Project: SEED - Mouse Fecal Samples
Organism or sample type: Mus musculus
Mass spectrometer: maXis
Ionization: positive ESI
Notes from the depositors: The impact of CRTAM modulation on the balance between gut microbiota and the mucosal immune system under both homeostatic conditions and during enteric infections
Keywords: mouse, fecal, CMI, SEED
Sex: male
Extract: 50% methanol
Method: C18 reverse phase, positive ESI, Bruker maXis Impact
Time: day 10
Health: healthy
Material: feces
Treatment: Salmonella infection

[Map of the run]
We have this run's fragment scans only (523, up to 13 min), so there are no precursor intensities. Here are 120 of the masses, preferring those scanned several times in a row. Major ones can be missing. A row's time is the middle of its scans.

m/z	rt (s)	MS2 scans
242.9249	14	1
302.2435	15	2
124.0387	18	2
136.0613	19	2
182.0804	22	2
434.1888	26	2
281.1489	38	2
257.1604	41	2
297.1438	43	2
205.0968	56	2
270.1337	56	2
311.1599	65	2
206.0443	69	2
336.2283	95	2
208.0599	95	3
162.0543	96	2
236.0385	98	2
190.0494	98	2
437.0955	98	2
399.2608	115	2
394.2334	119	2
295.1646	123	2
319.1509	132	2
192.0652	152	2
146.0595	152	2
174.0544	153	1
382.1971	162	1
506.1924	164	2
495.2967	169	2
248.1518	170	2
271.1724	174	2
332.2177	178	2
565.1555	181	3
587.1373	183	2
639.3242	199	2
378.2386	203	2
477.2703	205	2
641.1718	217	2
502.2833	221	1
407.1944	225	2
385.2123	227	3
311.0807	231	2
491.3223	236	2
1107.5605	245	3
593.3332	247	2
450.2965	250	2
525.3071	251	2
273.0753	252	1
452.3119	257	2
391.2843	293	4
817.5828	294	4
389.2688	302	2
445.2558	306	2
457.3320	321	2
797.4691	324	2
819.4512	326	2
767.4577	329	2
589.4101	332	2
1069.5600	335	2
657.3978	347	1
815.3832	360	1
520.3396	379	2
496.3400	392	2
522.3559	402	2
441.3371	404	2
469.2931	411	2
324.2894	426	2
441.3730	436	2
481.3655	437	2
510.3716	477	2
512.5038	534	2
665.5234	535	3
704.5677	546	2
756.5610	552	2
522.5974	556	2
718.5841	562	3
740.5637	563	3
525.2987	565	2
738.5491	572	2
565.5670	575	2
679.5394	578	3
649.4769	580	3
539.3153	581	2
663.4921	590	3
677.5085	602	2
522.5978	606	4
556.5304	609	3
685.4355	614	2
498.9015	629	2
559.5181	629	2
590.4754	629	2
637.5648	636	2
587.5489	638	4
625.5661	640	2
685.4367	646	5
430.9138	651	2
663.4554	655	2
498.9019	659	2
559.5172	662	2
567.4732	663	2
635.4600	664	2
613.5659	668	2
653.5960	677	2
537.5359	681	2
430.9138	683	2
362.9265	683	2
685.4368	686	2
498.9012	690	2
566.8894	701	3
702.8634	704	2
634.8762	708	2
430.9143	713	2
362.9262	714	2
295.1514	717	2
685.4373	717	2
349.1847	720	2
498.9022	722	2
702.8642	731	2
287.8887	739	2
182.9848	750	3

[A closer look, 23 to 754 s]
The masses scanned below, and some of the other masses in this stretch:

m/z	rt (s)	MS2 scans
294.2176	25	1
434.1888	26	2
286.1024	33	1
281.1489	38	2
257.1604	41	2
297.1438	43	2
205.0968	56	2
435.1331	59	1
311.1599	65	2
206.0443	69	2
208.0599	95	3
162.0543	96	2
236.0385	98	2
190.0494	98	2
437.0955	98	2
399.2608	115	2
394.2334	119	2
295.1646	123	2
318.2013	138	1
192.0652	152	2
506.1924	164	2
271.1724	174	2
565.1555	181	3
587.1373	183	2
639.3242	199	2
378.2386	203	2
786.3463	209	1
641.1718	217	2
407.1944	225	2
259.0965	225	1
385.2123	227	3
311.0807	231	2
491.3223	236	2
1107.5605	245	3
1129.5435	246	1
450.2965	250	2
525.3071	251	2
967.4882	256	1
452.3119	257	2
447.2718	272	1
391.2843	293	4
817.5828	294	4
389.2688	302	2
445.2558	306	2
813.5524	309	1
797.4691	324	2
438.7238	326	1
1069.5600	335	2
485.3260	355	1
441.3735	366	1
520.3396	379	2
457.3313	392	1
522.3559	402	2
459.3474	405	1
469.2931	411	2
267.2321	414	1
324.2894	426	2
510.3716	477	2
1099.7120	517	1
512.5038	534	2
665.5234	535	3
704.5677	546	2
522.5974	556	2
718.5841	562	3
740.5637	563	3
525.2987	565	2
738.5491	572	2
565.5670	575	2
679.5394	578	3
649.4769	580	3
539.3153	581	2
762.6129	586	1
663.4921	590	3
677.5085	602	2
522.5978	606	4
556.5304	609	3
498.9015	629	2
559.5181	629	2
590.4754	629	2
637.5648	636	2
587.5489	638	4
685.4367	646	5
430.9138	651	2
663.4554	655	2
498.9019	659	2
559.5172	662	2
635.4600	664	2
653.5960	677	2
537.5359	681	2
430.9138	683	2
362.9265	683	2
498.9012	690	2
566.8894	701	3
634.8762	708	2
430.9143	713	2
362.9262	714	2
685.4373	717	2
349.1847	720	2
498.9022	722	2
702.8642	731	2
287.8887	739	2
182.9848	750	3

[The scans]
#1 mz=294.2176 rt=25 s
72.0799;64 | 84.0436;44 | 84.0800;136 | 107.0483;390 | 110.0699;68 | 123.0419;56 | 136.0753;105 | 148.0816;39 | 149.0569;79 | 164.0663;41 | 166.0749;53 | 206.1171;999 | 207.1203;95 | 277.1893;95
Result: Tentative composition C16H28N3O2+. (p = 0.57).
Ranked candidates for C16H27N3O2 [M+H]+: NCCCCNCCCNC(=O)CCc1ccc(O)cc1 (in silico) (0.14); other (0.86)
Peak assignments: 72.0799 C4H10N+; 84.0436 C4H6NO+; 84.0800 C5H10N+; 107.0483 C7H7O+ (loss of C9H21N3O); 110.0699 C5H8N3+ (loss of C11H20O2); 136.0753 C8H10NO+ (loss of C8H18N2O); 206.1171 C12H16NO2+ (loss of C4H12N2); 277.1893 C16H25N2O2+ (loss of NH3)

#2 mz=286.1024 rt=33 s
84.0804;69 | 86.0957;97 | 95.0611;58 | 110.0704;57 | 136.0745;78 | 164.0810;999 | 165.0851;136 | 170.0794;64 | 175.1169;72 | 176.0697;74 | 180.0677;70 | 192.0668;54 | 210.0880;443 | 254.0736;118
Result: By mass alone: 110.0704 C5H8N3+, 86.0957 C5H12N+, 84.0804 C5H10N+.

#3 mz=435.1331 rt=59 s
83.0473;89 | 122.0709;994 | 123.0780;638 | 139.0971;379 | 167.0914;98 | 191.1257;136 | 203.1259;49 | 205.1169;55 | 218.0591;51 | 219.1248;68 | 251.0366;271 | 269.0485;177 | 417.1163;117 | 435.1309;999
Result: Tentative composition C19H23N4O6S+. (p = 0.55).
Ranked candidates for C19H22N4O6S [M+H]+: CC(=C(CCOC(=O)CO)SC(=O)c1ccco1)N(C=O)Cc1cnc(C)nc1N (in silico) (0.11); CC(=C(CCOC(=O)c1ccccc1)S(=O)(=O)O)N(C=O)Cc1cnc(C)nc1N (0.11); other (0.78)
Peak assignments: 122.0709 C6H8N3+; 123.0780 C6H9N3+•; 139.0971 C6H11N4+; 205.1169 C8H17N2O4+; 251.0366 C12H11O4S+ (loss of C7H12N4O2); 269.0485 C13H9N4OS+ (loss of C6H14O5); 435.1309 precursor

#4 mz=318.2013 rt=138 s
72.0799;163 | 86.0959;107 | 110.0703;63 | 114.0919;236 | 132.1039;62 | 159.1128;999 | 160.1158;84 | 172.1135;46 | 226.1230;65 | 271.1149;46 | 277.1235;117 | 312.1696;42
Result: Likely formula C14H27N3O5 ([M+H]+, ion C14H28N3O5+). (p = 0.93). Class: Carboxylic acids and derivatives. This scan alone may not settle the call.
Ranked candidates for C14H27N3O5 [M+H]+: Ser-Val-Leu, CC(C)CC(NC(=O)C(NC(=O)C(N)CO)C(C)C)C(=O)O (0.07); Ser-Val-Ile, CCC(C)C(NC(=O)C(NC(=O)C(N)CO)C(C)C)C(=O)O (0.05); other (0.88)
Peak assignments: 72.0799 C4H10N+; 86.0959 C5H12N+; 110.0703 C5H8N3+; 159.1128 C7H15N2O2+ (loss of C7H13NO3)

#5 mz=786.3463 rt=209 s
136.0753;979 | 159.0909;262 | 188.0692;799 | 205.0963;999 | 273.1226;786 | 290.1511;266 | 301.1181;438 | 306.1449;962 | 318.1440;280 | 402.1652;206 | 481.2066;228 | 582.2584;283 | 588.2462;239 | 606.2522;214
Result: By mass alone: 159.0909 C10H11N2+, 136.0753 C8H10NO+.

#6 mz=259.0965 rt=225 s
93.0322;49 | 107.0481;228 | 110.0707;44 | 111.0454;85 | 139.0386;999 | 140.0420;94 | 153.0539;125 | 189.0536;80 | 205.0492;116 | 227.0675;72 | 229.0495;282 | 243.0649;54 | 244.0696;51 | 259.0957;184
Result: Likely formula C15H14O4 ([M+H]+, ion C15H15O4+). (p = 0.81).
Ranked candidates for C15H14O4 [M+H]+: Apigeniflavan, Oc1ccc(C2CCc3c(O)cc(O)cc3O2)cc1 (0.08); 3-(4-hydroxyphenyl)-3,4-dihydro-2H-1-benzopyran-6,7-diol, Oc1ccc(C2COc3cc(O)c(O)cc3C2)cc1 (0.05); other (0.87)
Peak assignments: 93.0322 C6H5O+ (loss of C9H10O3); 107.0481 C7H7O+ (loss of C8H8O3); 139.0386 C7H7O3+ (loss of C8H8O); 153.0539 C8H9O3+ (loss of C7H6O); 189.0536 C11H9O3+ (loss of C4H6O); 205.0492 C11H9O4+ (loss of C4H6); 229.0495 C13H9O4+ (loss of C2H6); 243.0649 C14H11O4+ (loss of CH4); 259.0957 precursor

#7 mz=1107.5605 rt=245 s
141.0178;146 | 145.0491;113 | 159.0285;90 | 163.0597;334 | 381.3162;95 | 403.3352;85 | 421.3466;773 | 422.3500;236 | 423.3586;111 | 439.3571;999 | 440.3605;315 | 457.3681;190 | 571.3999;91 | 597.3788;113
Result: C53H86O24, [M+H]+: CC1(C)CC2C3=CCC4C5(C)CCC(OC6OC(C(=O)O)C(O)C(O)C6OC6OC(CO)C(O)C(O)C6O)C(C)(CO)C5CCC4(C)C3(C)CCC2(C)C(OC2OCC(O)C(OC3OC(CO)C(O)C(O)C3O)C2O)C1O or an isomer (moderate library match).
Peak assignments: 141.0178 C6H5O4+; 145.0491 C6H9O4+; 159.0285 C6H7O5+; 163.0597 C6H11O5+; 403.3352 C30H43+; 421.3466 C30H45O+; 423.3586 C30H47O+; 439.3571 C30H47O2+; 457.3681 C30H49O3+

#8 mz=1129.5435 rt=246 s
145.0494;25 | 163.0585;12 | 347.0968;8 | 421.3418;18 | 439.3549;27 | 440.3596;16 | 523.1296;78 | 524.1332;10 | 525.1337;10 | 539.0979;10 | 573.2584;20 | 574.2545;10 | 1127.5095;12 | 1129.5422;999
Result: Elutes with scan 7, and the two masses fit one molecule, C53H86O24, as [M+H]+ there and [M+Na]+ here. So this ion is probably C53H86NaO24+.

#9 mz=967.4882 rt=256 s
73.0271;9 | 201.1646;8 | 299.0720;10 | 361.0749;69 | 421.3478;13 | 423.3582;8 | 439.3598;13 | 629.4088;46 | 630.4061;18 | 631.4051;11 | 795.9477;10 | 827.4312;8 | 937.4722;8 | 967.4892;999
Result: Likely formula C47H76O19 ([M+Na]+, ion C47H76NaO19+). (p = 0.73).
Ranked candidates for C47H76O19 [M+Na]+: Kudzusaponin SA2, CC1(C)CC2C3=CCC4C5(C)CCC(OC6OC(C(=O)O)C(O)C(O)C6OC6OC(CO)C(O)C(O)C6O)C(C)(CO)C5CCC4(C)C3(C)CCC2(C)C(OC2OCC(O)C(O)C2O)C1O (0.29); CC1(C)CC2C3=CCC4C5(C)CCC(OC6OC(C(=O)O)C(O)C(O)C6OC6OC(CO)C(O)C(O)C6O)C(C)(CO)C5CCC4(C)C3(C)CCC2(C)C(O)C1OC1OCC(O)C(O)C1O (0.07); other (0.64)
Peak assignments: 299.0720 C11H16NaO8+; 361.0749 C14H17O11+; 423.3582 C28H48NaO+; 629.4088 C30H61O13+; 630.4061 C35H59NaO8+•; 631.4051 C33H59O11+; 937.4722 C46H74NaO18+ (loss of CH2O); 967.4892 precursor

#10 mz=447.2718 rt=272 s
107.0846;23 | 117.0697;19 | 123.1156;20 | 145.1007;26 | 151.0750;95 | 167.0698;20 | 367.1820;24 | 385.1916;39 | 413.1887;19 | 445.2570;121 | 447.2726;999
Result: Likely formula C24H40O6 ([M+Na]+, ion C24H40NaO6+). (p = 0.83). Class: Steroids and steroid derivatives. This ion alone may not settle the call.
Peak assignments: 107.0846 C8H11+; 117.0697 C9H9+; 123.1156 C9H15+; 145.1007 C11H13+; 151.0750 C9H11O2+; 167.0698 C9H11O3+; 447.2726 precursor

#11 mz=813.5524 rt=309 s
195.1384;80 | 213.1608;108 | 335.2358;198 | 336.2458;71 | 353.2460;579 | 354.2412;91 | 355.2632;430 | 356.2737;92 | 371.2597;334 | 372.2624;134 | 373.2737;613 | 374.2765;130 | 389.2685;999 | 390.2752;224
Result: Tentative composition C48H77O10+. (p = 0.77).
Peak assignments: 335.2358 C24H31O+; 353.2460 C24H33O2+; 355.2632 C24H35O2+; 373.2737 C24H37O3+; 389.2685 C24H37O4+; 390.2752 C24H38O4+•

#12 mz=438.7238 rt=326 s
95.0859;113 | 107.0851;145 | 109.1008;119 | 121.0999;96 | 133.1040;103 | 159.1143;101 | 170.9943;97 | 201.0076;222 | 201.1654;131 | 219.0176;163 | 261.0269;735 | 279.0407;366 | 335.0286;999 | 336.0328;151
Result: By mass alone: 121.0999 C9H13+, 109.1008 C8H13+, 107.0851 C8H11+, 95.0859 C7H11+.

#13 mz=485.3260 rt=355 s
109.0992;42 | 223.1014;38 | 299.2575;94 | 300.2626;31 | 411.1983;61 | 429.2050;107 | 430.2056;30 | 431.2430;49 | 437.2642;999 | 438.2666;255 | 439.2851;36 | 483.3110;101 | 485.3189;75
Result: The ion is C30H45O5+. This scan alone may not settle the call. Some main peaks are unassigned, so the spectrum may be mixed.

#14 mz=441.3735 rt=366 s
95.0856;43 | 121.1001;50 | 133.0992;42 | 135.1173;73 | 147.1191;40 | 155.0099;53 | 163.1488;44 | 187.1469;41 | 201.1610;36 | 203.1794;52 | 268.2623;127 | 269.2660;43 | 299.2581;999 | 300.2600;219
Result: Tentative composition C30H49O2+. This spectrum alone may not be enough to confirm it. Some main peaks are unassigned, so the spectrum may be mixed.

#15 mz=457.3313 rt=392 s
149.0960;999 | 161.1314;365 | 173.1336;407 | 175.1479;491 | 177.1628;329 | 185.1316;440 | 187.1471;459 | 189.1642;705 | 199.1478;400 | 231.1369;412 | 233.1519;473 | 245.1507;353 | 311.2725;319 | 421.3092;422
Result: Likely formula C29H44O4 ([M+H]+, ion C29H45O4+). (p = 0.84).
Ranked candidates for C29H44O4 [M+H]+: 30-Norhederagenin, C=C1CCC2(C(=O)O)CCC3(C)C(=CCC4C5(C)CCC(O)C(C)(CO)C5CCC43C)C2C1 (0.07); CC(C)=CCCC1=C2C(CC3(C)C2CC(O)C2C4(C)CCC(O)C(C)C4CCC23C)OC1=O (0.04); other (0.89)
Peak assignments: 149.0960 C10H13O+; 161.1314 C12H17+; 175.1479 C13H19+; 177.1628 C13H21+; 185.1316 C14H17+; 187.1471 C14H19+; 199.1478 C15H19+; 231.1369 C15H19O2+; 233.1519 C15H21O2+; 311.2725 C23H35+ (loss of C6H10O4); 421.3092 C29H41O2+ (loss of 2 H2O)

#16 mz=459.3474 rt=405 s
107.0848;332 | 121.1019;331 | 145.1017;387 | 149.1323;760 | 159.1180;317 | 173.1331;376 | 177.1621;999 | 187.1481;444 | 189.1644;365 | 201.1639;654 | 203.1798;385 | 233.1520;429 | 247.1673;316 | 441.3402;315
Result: The ion is C29H47O4+. This scan alone may not settle the call.

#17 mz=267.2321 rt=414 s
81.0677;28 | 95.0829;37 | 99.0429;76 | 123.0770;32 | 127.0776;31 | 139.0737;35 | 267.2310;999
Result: Tentative composition C17H31O2+.

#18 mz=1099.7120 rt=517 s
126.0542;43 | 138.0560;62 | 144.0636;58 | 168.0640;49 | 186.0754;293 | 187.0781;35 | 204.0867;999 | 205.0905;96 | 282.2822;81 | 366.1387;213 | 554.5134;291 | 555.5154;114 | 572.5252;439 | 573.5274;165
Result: Tentative composition C54H103N2O20+. (p = 0.75).
Peak assignments: 126.0542 C6H8NO2+; 168.0640 C8H10NO3+; 186.0754 C8H12NO4+; 204.0867 C8H14NO5+; 366.1387 C14H24NO10+

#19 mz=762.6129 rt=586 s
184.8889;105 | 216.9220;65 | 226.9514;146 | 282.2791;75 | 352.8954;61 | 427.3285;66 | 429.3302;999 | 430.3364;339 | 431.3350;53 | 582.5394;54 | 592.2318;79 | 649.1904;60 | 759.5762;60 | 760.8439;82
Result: Tentative composition C42H84NO10+. This scan alone may not settle the call.

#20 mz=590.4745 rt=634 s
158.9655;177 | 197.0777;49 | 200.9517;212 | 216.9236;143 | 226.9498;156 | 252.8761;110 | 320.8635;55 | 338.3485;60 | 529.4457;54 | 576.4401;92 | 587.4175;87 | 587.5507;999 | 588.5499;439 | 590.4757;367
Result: Tentative composition C34H65NNaO5+. Some main peaks are unassigned, so the spectrum may be mixed.

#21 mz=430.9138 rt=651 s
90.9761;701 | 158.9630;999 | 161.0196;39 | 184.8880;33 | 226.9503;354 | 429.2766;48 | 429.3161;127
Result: Reads as salt cluster ion. (p = 0.84)

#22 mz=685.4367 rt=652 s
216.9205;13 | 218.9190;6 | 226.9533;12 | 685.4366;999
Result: The ion is C42H63NaO4P+. This ion alone may not settle the call.

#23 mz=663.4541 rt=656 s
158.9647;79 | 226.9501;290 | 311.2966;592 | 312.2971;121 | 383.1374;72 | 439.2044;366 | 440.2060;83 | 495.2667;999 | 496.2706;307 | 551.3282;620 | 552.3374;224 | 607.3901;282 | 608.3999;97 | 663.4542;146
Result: Tentative composition C42H64O4P+. This scan alone may not settle the call.

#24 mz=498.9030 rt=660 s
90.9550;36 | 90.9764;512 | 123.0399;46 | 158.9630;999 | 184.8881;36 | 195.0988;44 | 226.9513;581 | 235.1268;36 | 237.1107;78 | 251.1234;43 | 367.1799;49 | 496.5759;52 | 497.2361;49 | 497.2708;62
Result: Reads as salt cluster ion. (p = 0.64)

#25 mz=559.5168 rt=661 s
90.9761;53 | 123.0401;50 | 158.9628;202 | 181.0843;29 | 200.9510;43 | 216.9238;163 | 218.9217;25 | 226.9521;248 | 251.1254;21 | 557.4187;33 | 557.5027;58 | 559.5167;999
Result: Reads as inorganic or metal-containing ion. (p = 0.80)

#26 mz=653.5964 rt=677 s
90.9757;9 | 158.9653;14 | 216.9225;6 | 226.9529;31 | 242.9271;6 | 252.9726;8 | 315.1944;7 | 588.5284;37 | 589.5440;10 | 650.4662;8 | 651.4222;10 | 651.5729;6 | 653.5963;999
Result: Reads as inorganic or metal-containing ion. (p = 0.80)

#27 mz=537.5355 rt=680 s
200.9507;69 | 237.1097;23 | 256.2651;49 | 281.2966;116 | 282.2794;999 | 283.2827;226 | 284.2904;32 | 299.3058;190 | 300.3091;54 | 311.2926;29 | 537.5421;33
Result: [M+H]+ of C34H68N2O2; a weak lead is N-[2-(hexadecanoylamino)ethyl]hexadecanamide, CCCCCCCCCCCCCCCC(=O)NCCNC(=O)CCCCCCCCCCCCCCC or something close to it. This scan alone may not settle the call. (p = 0.66).
Peak assignments: 282.2794 C18H36NO+; 299.3058 C18H39N2O+

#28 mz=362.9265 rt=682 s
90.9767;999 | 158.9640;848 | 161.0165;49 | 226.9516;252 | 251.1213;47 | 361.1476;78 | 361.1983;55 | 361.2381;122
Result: Reads as salt cluster ion. (p = 0.80)

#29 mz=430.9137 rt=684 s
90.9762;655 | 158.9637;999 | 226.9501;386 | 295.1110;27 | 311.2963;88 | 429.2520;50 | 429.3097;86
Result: Reads as salt cluster ion. (p = 0.84)

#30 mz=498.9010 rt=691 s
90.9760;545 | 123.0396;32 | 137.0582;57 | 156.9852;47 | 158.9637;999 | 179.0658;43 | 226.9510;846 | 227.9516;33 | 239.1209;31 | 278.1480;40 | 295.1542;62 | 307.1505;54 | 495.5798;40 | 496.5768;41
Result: Reads as salt cluster ion. (p = 0.96)

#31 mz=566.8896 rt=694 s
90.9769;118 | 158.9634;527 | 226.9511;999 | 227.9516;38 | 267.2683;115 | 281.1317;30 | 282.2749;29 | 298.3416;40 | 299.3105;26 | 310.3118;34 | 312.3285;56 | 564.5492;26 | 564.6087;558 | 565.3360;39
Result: Reads as salt cluster ion. (p = 0.80)

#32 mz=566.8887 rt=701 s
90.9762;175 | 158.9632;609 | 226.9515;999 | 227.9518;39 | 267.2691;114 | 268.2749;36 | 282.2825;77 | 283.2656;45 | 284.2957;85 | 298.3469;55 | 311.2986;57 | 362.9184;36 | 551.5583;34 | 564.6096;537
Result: Reads as salt cluster ion. (p = 0.80)

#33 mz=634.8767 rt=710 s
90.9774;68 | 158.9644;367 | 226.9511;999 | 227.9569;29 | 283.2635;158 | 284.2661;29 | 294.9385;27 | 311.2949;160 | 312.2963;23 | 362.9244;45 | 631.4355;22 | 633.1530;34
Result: Reads as salt cluster ion. (p = 0.80)

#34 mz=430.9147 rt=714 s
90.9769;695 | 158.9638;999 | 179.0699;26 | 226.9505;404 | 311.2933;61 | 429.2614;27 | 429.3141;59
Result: Reads as salt cluster ion. (p = 0.84)

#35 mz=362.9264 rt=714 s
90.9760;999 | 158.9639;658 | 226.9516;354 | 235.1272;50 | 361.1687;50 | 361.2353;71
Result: Reads as salt cluster ion. (p = 0.80)

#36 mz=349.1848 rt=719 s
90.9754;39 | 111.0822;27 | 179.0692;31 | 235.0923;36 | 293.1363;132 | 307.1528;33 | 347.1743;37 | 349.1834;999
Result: Formula candidates: C16H29O8+ 0.11.

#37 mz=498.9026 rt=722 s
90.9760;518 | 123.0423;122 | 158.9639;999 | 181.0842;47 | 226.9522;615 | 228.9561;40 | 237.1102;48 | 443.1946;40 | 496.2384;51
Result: Reads as salt cluster ion. (p = 0.64)

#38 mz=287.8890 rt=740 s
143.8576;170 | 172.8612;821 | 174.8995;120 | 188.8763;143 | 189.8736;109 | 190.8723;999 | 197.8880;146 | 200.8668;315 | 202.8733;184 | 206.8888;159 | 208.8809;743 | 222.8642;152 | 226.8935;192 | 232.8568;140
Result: Reads as inorganic or metal-containing ion. (p = 0.80)

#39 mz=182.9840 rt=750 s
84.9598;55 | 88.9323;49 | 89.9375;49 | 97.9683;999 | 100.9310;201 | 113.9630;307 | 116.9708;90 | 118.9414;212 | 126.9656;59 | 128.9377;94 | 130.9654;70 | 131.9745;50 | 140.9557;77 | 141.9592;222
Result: Reads as inorganic or metal-containing ion. (p = 0.80)

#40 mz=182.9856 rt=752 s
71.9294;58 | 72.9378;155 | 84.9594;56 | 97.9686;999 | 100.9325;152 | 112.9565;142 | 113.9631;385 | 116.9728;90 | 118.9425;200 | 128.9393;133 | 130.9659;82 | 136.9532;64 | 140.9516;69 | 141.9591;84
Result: Reads as inorganic or metal-containing ion. (p = 0.80)

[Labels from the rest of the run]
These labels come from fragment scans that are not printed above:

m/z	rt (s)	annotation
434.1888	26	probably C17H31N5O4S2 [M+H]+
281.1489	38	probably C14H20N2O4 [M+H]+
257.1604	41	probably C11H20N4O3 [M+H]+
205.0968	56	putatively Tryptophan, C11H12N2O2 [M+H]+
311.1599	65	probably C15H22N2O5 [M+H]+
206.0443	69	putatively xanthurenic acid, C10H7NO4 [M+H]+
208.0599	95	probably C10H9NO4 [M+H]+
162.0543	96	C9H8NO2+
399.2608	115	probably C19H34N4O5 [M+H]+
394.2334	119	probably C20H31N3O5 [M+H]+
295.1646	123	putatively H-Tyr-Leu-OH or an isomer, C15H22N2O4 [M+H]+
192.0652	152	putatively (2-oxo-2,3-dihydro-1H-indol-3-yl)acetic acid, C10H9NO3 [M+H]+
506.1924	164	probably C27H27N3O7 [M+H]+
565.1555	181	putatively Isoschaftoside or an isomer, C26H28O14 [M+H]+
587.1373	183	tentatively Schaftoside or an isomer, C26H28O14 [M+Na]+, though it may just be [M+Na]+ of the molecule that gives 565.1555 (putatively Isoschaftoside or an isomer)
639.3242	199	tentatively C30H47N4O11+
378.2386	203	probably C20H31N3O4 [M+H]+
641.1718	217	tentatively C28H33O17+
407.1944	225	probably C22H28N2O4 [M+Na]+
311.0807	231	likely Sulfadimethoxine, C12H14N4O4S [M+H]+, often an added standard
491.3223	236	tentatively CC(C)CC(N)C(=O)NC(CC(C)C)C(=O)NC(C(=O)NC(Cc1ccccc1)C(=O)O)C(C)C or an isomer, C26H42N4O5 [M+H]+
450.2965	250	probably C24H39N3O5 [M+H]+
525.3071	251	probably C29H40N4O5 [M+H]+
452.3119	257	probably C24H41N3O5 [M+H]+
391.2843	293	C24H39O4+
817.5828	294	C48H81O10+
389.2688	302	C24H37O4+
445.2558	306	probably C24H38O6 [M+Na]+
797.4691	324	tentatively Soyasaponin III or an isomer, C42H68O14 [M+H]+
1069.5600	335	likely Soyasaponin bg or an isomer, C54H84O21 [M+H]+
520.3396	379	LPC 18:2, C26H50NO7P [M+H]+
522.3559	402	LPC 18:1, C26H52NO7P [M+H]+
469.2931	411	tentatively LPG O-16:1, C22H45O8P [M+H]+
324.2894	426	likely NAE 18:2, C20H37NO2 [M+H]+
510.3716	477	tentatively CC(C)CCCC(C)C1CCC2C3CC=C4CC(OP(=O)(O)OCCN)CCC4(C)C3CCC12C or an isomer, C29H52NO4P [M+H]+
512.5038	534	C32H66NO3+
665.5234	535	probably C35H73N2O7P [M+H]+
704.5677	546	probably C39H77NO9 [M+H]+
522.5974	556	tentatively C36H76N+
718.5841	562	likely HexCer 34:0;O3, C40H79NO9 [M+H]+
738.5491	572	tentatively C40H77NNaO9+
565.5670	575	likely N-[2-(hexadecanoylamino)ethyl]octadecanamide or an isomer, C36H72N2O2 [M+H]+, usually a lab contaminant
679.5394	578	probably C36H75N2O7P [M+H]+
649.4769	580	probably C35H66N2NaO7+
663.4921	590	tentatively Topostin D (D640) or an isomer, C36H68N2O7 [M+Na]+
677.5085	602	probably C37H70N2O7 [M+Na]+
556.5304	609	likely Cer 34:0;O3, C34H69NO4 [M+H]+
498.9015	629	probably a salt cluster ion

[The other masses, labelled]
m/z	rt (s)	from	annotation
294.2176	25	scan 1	tentatively C16H28N3O2+
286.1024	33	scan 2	not assigned
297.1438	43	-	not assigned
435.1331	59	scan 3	tentatively C19H23N4O6S+
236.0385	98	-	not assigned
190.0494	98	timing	probably [M+H-H2O]+ of the molecule that gives 208.0599 (C10H9NO4)
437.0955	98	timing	probably [2M+Na]+ of the molecule that gives 208.0599 (C10H9NO4)
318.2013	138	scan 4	probably C14H27N3O5 [M+H]+
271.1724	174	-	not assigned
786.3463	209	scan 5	not assigned
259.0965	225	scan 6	probably C15H14O4 [M+H]+
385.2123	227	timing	probably [M+H]+ of the molecule that gives 407.1944 (C22H28N2O4)
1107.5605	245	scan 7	tentatively CC1(C)CC2C3=CCC4C5(C)CCC(OC6OC(C(=O)O)C(O)C(O)C6OC6OC(CO)C(O)C(O)C6O)C(C)(CO)C5CCC4(C)C3(C)CCC2(C)C(OC2OCC(O)C(OC3OC(CO)C(O)C(O)C3O)C2O)C1O or an isomer, C53H86O24 [M+H]+
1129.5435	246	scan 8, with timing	probably [M+Na]+ of the molecule that gives 1107.5605 (C53H86O24)
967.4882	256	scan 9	probably C47H76O19 [M+Na]+
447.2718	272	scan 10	probably C24H40O6 [M+Na]+
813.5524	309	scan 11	tentatively C48H77O10+
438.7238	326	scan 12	not assigned
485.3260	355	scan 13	probably C30H45O5+ (the spectrum may be mixed)
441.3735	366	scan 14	tentatively C30H49O2+ (the spectrum may be mixed)
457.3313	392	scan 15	probably C29H44O4 [M+H]+
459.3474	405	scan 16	probably C29H47O4+
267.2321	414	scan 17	tentatively C17H31O2+
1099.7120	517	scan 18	tentatively C54H103N2O20+
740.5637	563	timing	probably [M+Na]+ of the molecule that gives 718.5841 (likely HexCer 34:0;O3)
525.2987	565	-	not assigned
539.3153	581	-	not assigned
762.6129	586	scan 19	tentatively C42H84NO10+
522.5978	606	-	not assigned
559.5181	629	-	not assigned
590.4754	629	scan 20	tentatively C34H65NNaO5+ (the spectrum may be mixed)
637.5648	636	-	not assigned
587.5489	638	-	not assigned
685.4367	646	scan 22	probably C42H63NaO4P+
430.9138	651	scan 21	probably a salt cluster ion
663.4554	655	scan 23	tentatively C42H64O4P+
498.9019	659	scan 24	probably a salt cluster ion
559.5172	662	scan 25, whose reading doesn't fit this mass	not assigned
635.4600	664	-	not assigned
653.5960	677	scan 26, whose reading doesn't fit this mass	not assigned
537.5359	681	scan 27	tentatively N-[2-(hexadecanoylamino)ethyl]hexadecanamide or an isomer, C34H68N2O2 [M+H]+, usually a lab contaminant
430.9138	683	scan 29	probably a salt cluster ion
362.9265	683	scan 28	probably a salt cluster ion
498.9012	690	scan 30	probably a salt cluster ion
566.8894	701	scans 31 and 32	probably a salt cluster ion
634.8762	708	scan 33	probably a salt cluster ion
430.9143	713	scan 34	probably a salt cluster ion
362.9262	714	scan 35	probably a salt cluster ion
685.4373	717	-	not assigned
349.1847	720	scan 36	not assigned
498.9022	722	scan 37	probably a salt cluster ion
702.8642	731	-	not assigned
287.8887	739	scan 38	probably an inorganic or metal-containing ion
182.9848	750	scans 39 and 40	probably an inorganic or metal-containing ion

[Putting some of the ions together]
- At 95 s, 3 masses probably come from one molecule, C10H9NO4: 208.0599 [M+H]+, 190.0494 [M+H-H2O]+ and 437.0955 [2M+Na]+.
- At 225 s, 2 masses probably come from one molecule, C22H28N2O4: 407.1944 [M+Na]+ and 385.2123 [M+H]+.
- At 245 s, 2 masses probably come from one molecule, tentatively CC1(C)CC2C3=CCC4C5(C)CCC(OC6OC(C(=O)O)C(O)C(O)C6OC6OC(CO)C(O)C(O)C6O)C(C)(CO)C5CCC4(C)C3(C)CCC2(C)C(OC2OCC(O)C(OC3OC(CO)C(O)C(O)C3O)C2O)C1O or an isomer (C53H86O24): 1107.5605 [M+H]+ and 1129.5435 [M+Na]+.
- At 562 s, 2 masses probably come from one molecule, likely HexCer 34:0;O3 (C40H79NO9): 718.5841 [M+H]+ and 740.5637 [M+Na]+.